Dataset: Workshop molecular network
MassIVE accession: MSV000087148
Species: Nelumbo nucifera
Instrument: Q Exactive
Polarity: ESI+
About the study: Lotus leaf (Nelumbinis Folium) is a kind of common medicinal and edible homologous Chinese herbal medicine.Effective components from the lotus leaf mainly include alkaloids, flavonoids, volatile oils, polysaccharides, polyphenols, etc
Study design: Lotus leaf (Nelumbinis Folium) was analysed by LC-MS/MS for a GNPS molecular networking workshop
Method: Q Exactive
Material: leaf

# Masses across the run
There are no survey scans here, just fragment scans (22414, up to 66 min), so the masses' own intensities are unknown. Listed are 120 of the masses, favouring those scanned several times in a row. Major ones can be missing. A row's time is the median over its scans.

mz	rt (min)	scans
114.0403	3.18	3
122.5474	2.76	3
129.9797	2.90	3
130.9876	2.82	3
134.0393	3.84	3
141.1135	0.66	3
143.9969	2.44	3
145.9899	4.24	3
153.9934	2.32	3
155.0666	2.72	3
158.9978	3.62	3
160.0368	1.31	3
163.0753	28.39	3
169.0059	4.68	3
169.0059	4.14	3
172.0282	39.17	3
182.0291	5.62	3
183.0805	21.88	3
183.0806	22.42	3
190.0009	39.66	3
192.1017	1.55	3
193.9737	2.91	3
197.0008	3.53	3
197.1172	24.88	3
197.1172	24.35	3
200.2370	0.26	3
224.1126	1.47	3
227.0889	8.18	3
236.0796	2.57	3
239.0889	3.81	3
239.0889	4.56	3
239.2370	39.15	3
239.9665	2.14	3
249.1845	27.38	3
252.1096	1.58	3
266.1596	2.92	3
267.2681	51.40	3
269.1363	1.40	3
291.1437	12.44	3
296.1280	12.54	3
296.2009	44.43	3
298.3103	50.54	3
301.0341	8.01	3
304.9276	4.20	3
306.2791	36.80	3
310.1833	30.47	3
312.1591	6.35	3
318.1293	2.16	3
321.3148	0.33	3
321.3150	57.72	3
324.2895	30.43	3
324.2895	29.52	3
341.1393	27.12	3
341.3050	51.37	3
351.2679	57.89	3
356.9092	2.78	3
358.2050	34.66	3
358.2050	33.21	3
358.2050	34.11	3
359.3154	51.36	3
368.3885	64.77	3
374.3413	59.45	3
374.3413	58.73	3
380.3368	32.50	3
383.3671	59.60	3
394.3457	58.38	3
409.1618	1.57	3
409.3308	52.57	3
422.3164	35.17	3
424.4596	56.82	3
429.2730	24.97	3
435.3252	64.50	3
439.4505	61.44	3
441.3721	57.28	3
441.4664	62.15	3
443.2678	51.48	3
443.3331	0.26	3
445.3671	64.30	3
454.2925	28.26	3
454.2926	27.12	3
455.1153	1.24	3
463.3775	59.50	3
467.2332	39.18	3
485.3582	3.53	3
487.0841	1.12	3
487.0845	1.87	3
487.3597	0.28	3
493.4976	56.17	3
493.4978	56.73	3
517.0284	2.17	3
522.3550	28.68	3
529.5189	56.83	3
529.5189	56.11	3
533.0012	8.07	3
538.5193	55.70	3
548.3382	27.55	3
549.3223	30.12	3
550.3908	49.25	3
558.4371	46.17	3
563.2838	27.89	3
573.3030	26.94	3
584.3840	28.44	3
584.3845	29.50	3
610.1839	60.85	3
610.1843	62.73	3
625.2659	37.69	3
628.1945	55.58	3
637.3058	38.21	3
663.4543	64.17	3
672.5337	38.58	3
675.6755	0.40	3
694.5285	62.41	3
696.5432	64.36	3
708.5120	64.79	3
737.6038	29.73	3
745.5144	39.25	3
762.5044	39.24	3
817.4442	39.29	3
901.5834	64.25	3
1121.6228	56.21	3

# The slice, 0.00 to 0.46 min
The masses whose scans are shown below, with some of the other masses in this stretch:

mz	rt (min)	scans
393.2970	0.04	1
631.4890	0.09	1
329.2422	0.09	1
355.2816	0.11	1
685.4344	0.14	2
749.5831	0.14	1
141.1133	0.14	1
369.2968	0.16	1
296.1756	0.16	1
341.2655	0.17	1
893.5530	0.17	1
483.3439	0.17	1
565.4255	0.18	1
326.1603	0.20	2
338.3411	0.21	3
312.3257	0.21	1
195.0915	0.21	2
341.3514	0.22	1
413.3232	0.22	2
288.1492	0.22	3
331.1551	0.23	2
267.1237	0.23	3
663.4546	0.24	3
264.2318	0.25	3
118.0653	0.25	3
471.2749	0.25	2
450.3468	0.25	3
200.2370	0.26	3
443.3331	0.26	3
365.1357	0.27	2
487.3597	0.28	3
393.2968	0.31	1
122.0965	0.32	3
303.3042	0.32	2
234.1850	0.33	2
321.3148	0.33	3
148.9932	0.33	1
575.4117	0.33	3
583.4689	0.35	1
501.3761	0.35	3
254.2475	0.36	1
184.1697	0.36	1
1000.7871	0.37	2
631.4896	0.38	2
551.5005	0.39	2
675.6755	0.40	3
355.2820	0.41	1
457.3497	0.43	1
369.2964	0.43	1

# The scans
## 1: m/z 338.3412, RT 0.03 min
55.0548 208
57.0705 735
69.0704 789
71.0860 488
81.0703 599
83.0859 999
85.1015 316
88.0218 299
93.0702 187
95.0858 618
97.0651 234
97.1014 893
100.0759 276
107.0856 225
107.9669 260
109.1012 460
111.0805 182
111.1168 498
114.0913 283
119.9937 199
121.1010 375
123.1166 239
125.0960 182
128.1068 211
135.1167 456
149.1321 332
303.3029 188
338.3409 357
FA 22:1 amide, C22H43NO, [M+H]+ (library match). Double-bond position and branching are not determined.
Peaks: 338.3409: precursor | 149.1321: C11H17+ | 135.1167: C10H15+ | 128.1068: C7H14NO+ | 125.0960: C8H13O+ | 123.1166: C9H15+ | 121.1010: C9H13+ | 114.0913: C6H12NO+ | 111.1168: C8H15+ | 111.0805: C7H11O+ | 109.1012: C8H13+ | 107.0856: C8H11+ | 100.0759: C5H10NO+ | 97.1014: C7H13+ | 97.0651: C6H9O+ | 95.0858: C7H11+ | 93.0702: C7H9+ | 85.1015: C6H13+ | 83.0859: C6H11+ | 81.0703: C6H9+ | 71.0860: C5H11+ | 69.0704: C5H9+ | 57.0705: C4H9+ | 55.0548: C4H7+

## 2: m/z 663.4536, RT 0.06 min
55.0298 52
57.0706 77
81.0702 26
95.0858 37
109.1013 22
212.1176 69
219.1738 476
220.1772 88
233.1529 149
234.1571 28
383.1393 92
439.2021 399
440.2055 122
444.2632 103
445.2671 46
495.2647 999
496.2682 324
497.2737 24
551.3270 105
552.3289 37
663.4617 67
The ion is C42H64O4P+.

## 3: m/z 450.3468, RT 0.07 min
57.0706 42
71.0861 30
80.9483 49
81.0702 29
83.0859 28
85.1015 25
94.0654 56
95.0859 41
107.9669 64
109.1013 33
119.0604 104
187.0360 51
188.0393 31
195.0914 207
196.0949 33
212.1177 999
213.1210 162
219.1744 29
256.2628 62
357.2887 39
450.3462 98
C29H44N3O+; most likely C29H43N3O as [M+H]+. No structure assigned. Confidence 0.92.
Peaks: 450.3462: precursor | 256.2628: C16H34NO+ | 212.1177: C13H14N3+ | 195.0914: C13H11N2+ | 119.0604: C7H7N2+ | 95.0859: C7H11+ | 94.0654: C6H8N+ | 57.0706: C4H9+
Chance of each structure for C29H43N3O [M+H]+: CCCCCCCCCCCCCCCC(=O)NC(=Nc1ccccc1)Nc1ccccc1 (in silico) 0.22 | other 0.78

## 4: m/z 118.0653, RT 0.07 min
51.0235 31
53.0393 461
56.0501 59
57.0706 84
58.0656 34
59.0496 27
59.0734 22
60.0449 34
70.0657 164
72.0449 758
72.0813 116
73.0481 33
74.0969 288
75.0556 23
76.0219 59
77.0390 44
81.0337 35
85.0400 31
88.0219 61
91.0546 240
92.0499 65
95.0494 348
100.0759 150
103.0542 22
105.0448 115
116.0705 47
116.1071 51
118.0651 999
The ion is C8H8N+.

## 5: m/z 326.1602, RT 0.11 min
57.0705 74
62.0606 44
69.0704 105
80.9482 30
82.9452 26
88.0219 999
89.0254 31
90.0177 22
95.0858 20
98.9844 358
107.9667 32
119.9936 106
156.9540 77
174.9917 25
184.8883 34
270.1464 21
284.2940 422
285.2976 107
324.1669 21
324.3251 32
Tentatively CN(C)C(=S)Sc1cc(C(C)(C)C)c(O)c(C(C)(C)C)c1 or a related isomer (C17H27NOS2, [M+H]+). Confidence 0.52.
Peaks: 119.9936: C3H6NS2+ | 88.0219: C3H6NS+ | 69.0704: C5H9+ | 62.0606: C2H8NO+ | 57.0705: C4H9+
Chance of each structure for C17H27NOS2 [M+H]+: CN(C)C(=S)Sc1cc(C(C)(C)C)c(O)c(C(C)(C)C)c1 0.41 | other 0.59

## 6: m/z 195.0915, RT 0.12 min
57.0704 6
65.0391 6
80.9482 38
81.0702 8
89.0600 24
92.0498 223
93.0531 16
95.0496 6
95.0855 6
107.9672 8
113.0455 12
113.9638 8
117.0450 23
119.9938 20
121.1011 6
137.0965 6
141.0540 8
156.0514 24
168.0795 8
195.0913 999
Tentative composition C13H11N2+. Confidence 0.82.
Peaks: 195.0913: precursor | 117.0450: C7H5N2+ (loss of C6H6) | 92.0498: C6H6N+

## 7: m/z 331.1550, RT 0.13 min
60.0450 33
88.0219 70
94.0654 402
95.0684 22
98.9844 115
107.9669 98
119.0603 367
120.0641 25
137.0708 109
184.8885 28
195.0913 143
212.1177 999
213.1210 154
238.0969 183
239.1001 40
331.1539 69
Tentative composition C20H19N4O+. Confidence 0.69. Class: Benzene and substituted derivatives.
Peaks: 331.1539: precursor | 238.0969: C14H12N3O+ (loss of C6H7N) | 212.1177: C13H14N3+ | 195.0913: C13H11N2+ | 137.0708: C7H9N2O+ | 119.0603: C7H7N2+ | 94.0654: C6H8N+
Chance of each structure for C20H18N4O [M+H]+: 1-(N,N'-diphenylcarbamimidoyl)-3-phenylurea, O=C(NC(=Nc1ccccc1)Nc1ccccc1)Nc1ccccc1 0.34 | other 0.66

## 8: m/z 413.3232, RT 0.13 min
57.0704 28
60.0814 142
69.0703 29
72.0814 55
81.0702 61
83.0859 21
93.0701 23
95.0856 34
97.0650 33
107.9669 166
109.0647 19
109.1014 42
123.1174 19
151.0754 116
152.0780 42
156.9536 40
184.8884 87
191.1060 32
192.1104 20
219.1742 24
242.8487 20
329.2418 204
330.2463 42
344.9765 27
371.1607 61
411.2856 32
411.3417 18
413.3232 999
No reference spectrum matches. No formula scored well. Low-mass fragments fit 123.1174 C9H15+, 109.1014 C8H13+, 109.0647 C7H9O+, 97.0650 C6H9O+, 95.0856 C7H11+, 93.0701 C7H9+, 83.0859 C6H11+, 81.0702 C6H9+, 69.0703 C5H9+, 57.0704 C4H9+.

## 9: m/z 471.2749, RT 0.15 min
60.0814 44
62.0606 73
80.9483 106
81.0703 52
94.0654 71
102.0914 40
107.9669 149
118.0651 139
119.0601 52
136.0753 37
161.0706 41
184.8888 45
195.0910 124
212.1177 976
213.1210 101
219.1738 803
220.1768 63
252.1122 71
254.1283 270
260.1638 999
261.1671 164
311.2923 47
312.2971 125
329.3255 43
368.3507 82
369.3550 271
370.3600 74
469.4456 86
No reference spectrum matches. No formula scored well. Low-mass fragments fit 119.0601 C7H7N2+, 118.0651 C8H8N+, 94.0654 C6H8N+, 81.0703 C6H9+.

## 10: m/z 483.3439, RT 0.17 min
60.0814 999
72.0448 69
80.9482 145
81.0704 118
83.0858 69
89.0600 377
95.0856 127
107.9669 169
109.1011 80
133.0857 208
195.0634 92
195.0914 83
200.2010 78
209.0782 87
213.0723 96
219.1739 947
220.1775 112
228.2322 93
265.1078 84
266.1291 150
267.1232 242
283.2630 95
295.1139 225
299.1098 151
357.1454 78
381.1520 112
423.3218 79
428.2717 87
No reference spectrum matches. No formula scored well. Low-mass fragments fit 133.0857 C6H13O3+, 109.1011 C8H13+, 95.0856 C7H11+, 89.0600 C4H9O2+, 83.0858 C6H11+, 81.0704 C6H9+, 72.0448 C3H6NO+.

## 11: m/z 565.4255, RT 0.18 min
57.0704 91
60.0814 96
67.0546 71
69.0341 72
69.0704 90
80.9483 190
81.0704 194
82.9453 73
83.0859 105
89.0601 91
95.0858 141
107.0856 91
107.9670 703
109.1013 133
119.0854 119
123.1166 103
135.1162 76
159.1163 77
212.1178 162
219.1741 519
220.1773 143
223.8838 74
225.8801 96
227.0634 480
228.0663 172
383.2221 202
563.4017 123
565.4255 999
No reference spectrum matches. No formula scored well. Low-mass fragments fit 123.1166 C9H15+, 119.0854 C9H11+, 109.1013 C8H13+, 107.0856 C8H11+, 95.0858 C7H11+, 89.0601 C4H9O2+, 83.0859 C6H11+, 81.0704 C6H9+, 69.0704 C5H9+, 67.0546 C5H7+.

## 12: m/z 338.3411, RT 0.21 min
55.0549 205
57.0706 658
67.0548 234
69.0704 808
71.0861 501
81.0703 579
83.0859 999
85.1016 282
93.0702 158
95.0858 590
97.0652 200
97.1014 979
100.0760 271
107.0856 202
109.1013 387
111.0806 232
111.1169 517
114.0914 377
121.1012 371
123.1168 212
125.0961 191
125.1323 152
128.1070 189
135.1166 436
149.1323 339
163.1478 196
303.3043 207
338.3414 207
[M+H]+ of FA 22:1 amide, C22H43NO; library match, given at the level the spectrum supports.
Peaks: 338.3414: precursor | 303.3043: C22H39+ (loss of H2O + NH3) | 163.1478: C12H19+ | 149.1323: C11H17+ | 135.1166: C10H15+ | 128.1070: C7H14NO+ | 125.1323: C9H17+ | 125.0961: C8H13O+ | 123.1168: C9H15+ | 121.1012: C9H13+ | 114.0914: C6H12NO+ | 111.1169: C8H15+ | 111.0806: C7H11O+ | 109.1013: C8H13+ | 107.0856: C8H11+ | 100.0760: C5H10NO+ | 97.1014: C7H13+ | 97.0652: C6H9O+ | 95.0858: C7H11+ | 93.0702: C7H9+ | 85.1016: C6H13+ | 83.0859: C6H11+ | 81.0703: C6H9+ | 71.0861: C5H11+ | 69.0704: C5H9+ | 67.0548: C5H7+ | 57.0706: C4H9+ | 55.0549: C4H7+

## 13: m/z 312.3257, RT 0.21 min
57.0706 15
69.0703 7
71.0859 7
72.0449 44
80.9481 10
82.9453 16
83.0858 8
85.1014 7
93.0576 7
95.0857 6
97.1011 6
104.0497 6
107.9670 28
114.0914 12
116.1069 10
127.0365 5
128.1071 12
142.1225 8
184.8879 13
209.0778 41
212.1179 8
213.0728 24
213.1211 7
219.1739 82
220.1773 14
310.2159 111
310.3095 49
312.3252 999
Tentative composition C20H42NO+.

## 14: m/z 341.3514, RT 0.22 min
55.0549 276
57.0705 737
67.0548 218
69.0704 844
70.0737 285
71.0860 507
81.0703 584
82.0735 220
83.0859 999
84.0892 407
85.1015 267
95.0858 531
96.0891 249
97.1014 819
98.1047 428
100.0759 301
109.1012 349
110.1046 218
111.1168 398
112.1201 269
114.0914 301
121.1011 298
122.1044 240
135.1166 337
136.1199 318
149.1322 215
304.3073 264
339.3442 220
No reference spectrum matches. No formula scored well. Low-mass fragments fit 135.1166 C10H15+, 121.1011 C9H13+, 114.0914 C6H12NO+, 111.1168 C8H15+, 109.1012 C8H13+, 100.0759 C5H10NO+, 97.1014 C7H13+, 95.0858 C7H11+, 85.1015 C6H13+, 83.0859 C6H11+, 81.0703 C6H9+, 71.0860 C5H11+, 69.0704 C5H9+, 67.0548 C5H7+.

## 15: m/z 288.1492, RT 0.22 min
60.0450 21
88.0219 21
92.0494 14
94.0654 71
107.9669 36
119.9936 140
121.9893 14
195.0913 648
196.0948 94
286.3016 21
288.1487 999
Tentatively Triphenylguanidine, c1ccc(N=C(Nc2ccccc2)Nc2ccccc2)cc1 or a related isomer (C19H17N3, [M+H]+). Confidence 0.57. Class: Benzene and substituted derivatives.
Peaks: 288.1487: precursor | 195.0913: C13H11N2+ (loss of C6H7N) | 94.0654: C6H8N+
Chance of each structure for C19H17N3 [M+H]+: Triphenylguanidine, c1ccc(N=C(Nc2ccccc2)Nc2ccccc2)cc1 0.36 | C.I. Basic Red 9, N=C1C=CC(=C(c2ccc(N)cc2)c2ccc(N)cc2)C=C1 0.03 | other 0.61

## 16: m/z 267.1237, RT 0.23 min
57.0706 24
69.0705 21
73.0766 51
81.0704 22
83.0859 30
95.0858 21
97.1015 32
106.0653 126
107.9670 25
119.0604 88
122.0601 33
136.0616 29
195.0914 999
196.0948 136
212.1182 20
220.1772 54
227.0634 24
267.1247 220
Precursor ion composition C15H15N4O+; no structure assigned.
Peaks: 267.1247: precursor | 195.0914: C13H11N2+ (loss of C2H4N2O) | 119.0604: C7H7N2+ | 106.0653: C7H8N+ | 73.0766: C3H9N2+

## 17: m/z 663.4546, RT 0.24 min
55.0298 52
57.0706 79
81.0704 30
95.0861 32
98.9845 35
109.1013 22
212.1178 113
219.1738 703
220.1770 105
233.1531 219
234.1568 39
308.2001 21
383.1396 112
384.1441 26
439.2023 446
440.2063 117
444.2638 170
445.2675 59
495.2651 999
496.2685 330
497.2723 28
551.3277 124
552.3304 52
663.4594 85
The ion is C42H64O4P+. Confidence 0.91.
Peaks: 663.4594: precursor | 551.3277: C34H48O4P+ | 495.2651: C30H40O4P+ | 219.1738: C15H23O+ | 57.0706: C4H9+

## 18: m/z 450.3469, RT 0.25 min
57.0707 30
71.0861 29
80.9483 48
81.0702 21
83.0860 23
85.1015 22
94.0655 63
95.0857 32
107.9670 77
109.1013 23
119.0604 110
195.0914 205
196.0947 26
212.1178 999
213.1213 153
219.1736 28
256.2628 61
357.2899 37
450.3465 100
C29H44N3O+; most likely C29H43N3O as [M+H]+. No structure assigned. Confidence 0.93.
Peaks: 450.3465: precursor | 256.2628: C16H34NO+ | 212.1178: C13H14N3+ | 195.0914: C13H11N2+ | 119.0604: C7H7N2+ | 94.0655: C6H8N+
Chance of each structure for C29H43N3O [M+H]+: CCCCCCCCCCCCCCCC(=O)NC(=Nc1ccccc1)Nc1ccccc1 (in silico) 0.22 | other 0.78

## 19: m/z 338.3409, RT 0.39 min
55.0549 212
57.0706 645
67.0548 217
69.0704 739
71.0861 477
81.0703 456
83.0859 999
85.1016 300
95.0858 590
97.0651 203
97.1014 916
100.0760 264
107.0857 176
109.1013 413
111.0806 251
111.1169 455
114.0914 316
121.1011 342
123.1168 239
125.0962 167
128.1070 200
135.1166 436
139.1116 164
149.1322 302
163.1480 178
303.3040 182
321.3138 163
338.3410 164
The ion is C22H44NO+. Possibly formed in the source. Confidence 1.00.
Peaks: 338.3410: precursor | 163.1480: C12H19+ | 149.1322: C11H17+ | 139.1116: C9H15O+ | 135.1166: C10H15+ | 128.1070: C7H14NO+ | 125.0962: C8H13O+ | 123.1168: C9H15+ | 121.1011: C9H13+ | 114.0914: C6H12NO+ | 111.1169: C8H15+ | 111.0806: C7H11O+ | 109.1013: C8H13+ | 107.0857: C8H11+ | 100.0760: C5H10NO+ | 97.1014: C7H13+ | 97.0651: C6H9O+ | 95.0858: C7H11+ | 85.1016: C6H13+ | 83.0859: C6H11+ | 81.0703: C6H9+ | 71.0861: C5H11+ | 69.0704: C5H9+ | 67.0548: C5H7+ | 57.0706: C4H9+ | 55.0549: C4H7+

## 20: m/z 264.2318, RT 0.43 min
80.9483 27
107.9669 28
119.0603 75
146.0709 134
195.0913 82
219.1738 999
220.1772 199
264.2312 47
Tentative composition C17H30NO+. Confidence 0.75. Class: Benzene and substituted derivatives.
Peaks: 264.2312: precursor | 219.1738: C15H23O+ (loss of C2H7N)

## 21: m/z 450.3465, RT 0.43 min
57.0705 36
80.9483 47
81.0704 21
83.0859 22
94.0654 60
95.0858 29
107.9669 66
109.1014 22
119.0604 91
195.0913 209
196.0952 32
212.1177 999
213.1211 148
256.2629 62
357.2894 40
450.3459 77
C29H44N3O+; most likely C29H43N3O as [M+H]+. No structure assigned. Confidence 0.93.
Peaks: 450.3459: precursor | 357.2894: C23H37N2O+ (loss of C6H7N) | 256.2629: C16H34NO+ | 212.1177: C13H14N3+ | 195.0913: C13H11N2+ | 119.0604: C7H7N2+ | 94.0654: C6H8N+
Chance of each structure for C29H43N3O [M+H]+: CCCCCCCCCCCCCCCC(=O)NC(=Nc1ccccc1)Nc1ccccc1 (in silico) 0.22 | other 0.78

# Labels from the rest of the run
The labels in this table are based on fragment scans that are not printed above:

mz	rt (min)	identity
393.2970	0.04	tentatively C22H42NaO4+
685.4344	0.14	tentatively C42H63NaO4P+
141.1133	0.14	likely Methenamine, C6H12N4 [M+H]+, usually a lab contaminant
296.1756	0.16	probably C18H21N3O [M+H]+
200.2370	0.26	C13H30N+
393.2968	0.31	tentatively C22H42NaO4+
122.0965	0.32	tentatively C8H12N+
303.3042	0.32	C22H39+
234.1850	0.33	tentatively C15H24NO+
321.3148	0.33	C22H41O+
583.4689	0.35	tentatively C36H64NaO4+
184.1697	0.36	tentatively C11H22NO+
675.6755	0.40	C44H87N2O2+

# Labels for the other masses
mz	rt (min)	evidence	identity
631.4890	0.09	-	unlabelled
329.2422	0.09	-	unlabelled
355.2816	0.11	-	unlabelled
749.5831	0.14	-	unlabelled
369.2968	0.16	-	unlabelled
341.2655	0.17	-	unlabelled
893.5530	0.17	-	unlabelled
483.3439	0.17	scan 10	unlabelled
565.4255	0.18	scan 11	unlabelled
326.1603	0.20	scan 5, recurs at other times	tentatively CN(C)C(=S)Sc1cc(C(C)(C)C)c(O)c(C(C)(C)C)c1 or an isomer, C17H27NOS2 [M+H]+ (perhaps background, or a peak's tail)
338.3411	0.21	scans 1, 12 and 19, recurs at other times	putatively FA 22:1 amide, C22H43NO [M+H]+, usually a lab contaminant (perhaps background, or a peak's tail)
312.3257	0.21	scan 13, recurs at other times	tentatively C20H42NO+ (perhaps background, or a peak's tail)
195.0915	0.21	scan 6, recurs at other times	tentatively C13H11N2+ (perhaps background, or a peak's tail)
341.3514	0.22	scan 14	unlabelled
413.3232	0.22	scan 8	unlabelled
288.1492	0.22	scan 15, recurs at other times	tentatively Triphenylguanidine or an isomer, C19H17N3 [M+H]+, usually a lab contaminant (perhaps background, or a peak's tail)
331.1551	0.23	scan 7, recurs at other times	tentatively C20H19N4O+ (perhaps background, or a peak's tail)
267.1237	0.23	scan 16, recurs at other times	C15H15N4O+ (perhaps background, or a peak's tail)
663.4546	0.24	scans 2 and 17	probably C42H64O4P+
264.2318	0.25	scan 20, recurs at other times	tentatively C17H30NO+ (perhaps background, or a peak's tail)
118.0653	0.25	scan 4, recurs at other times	probably C8H8N+ (perhaps background, or a peak's tail)
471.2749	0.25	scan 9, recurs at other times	unlabelled (perhaps background, or a peak's tail)
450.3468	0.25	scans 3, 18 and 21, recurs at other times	probably C29H43N3O [M+H]+ (perhaps background, or a peak's tail)
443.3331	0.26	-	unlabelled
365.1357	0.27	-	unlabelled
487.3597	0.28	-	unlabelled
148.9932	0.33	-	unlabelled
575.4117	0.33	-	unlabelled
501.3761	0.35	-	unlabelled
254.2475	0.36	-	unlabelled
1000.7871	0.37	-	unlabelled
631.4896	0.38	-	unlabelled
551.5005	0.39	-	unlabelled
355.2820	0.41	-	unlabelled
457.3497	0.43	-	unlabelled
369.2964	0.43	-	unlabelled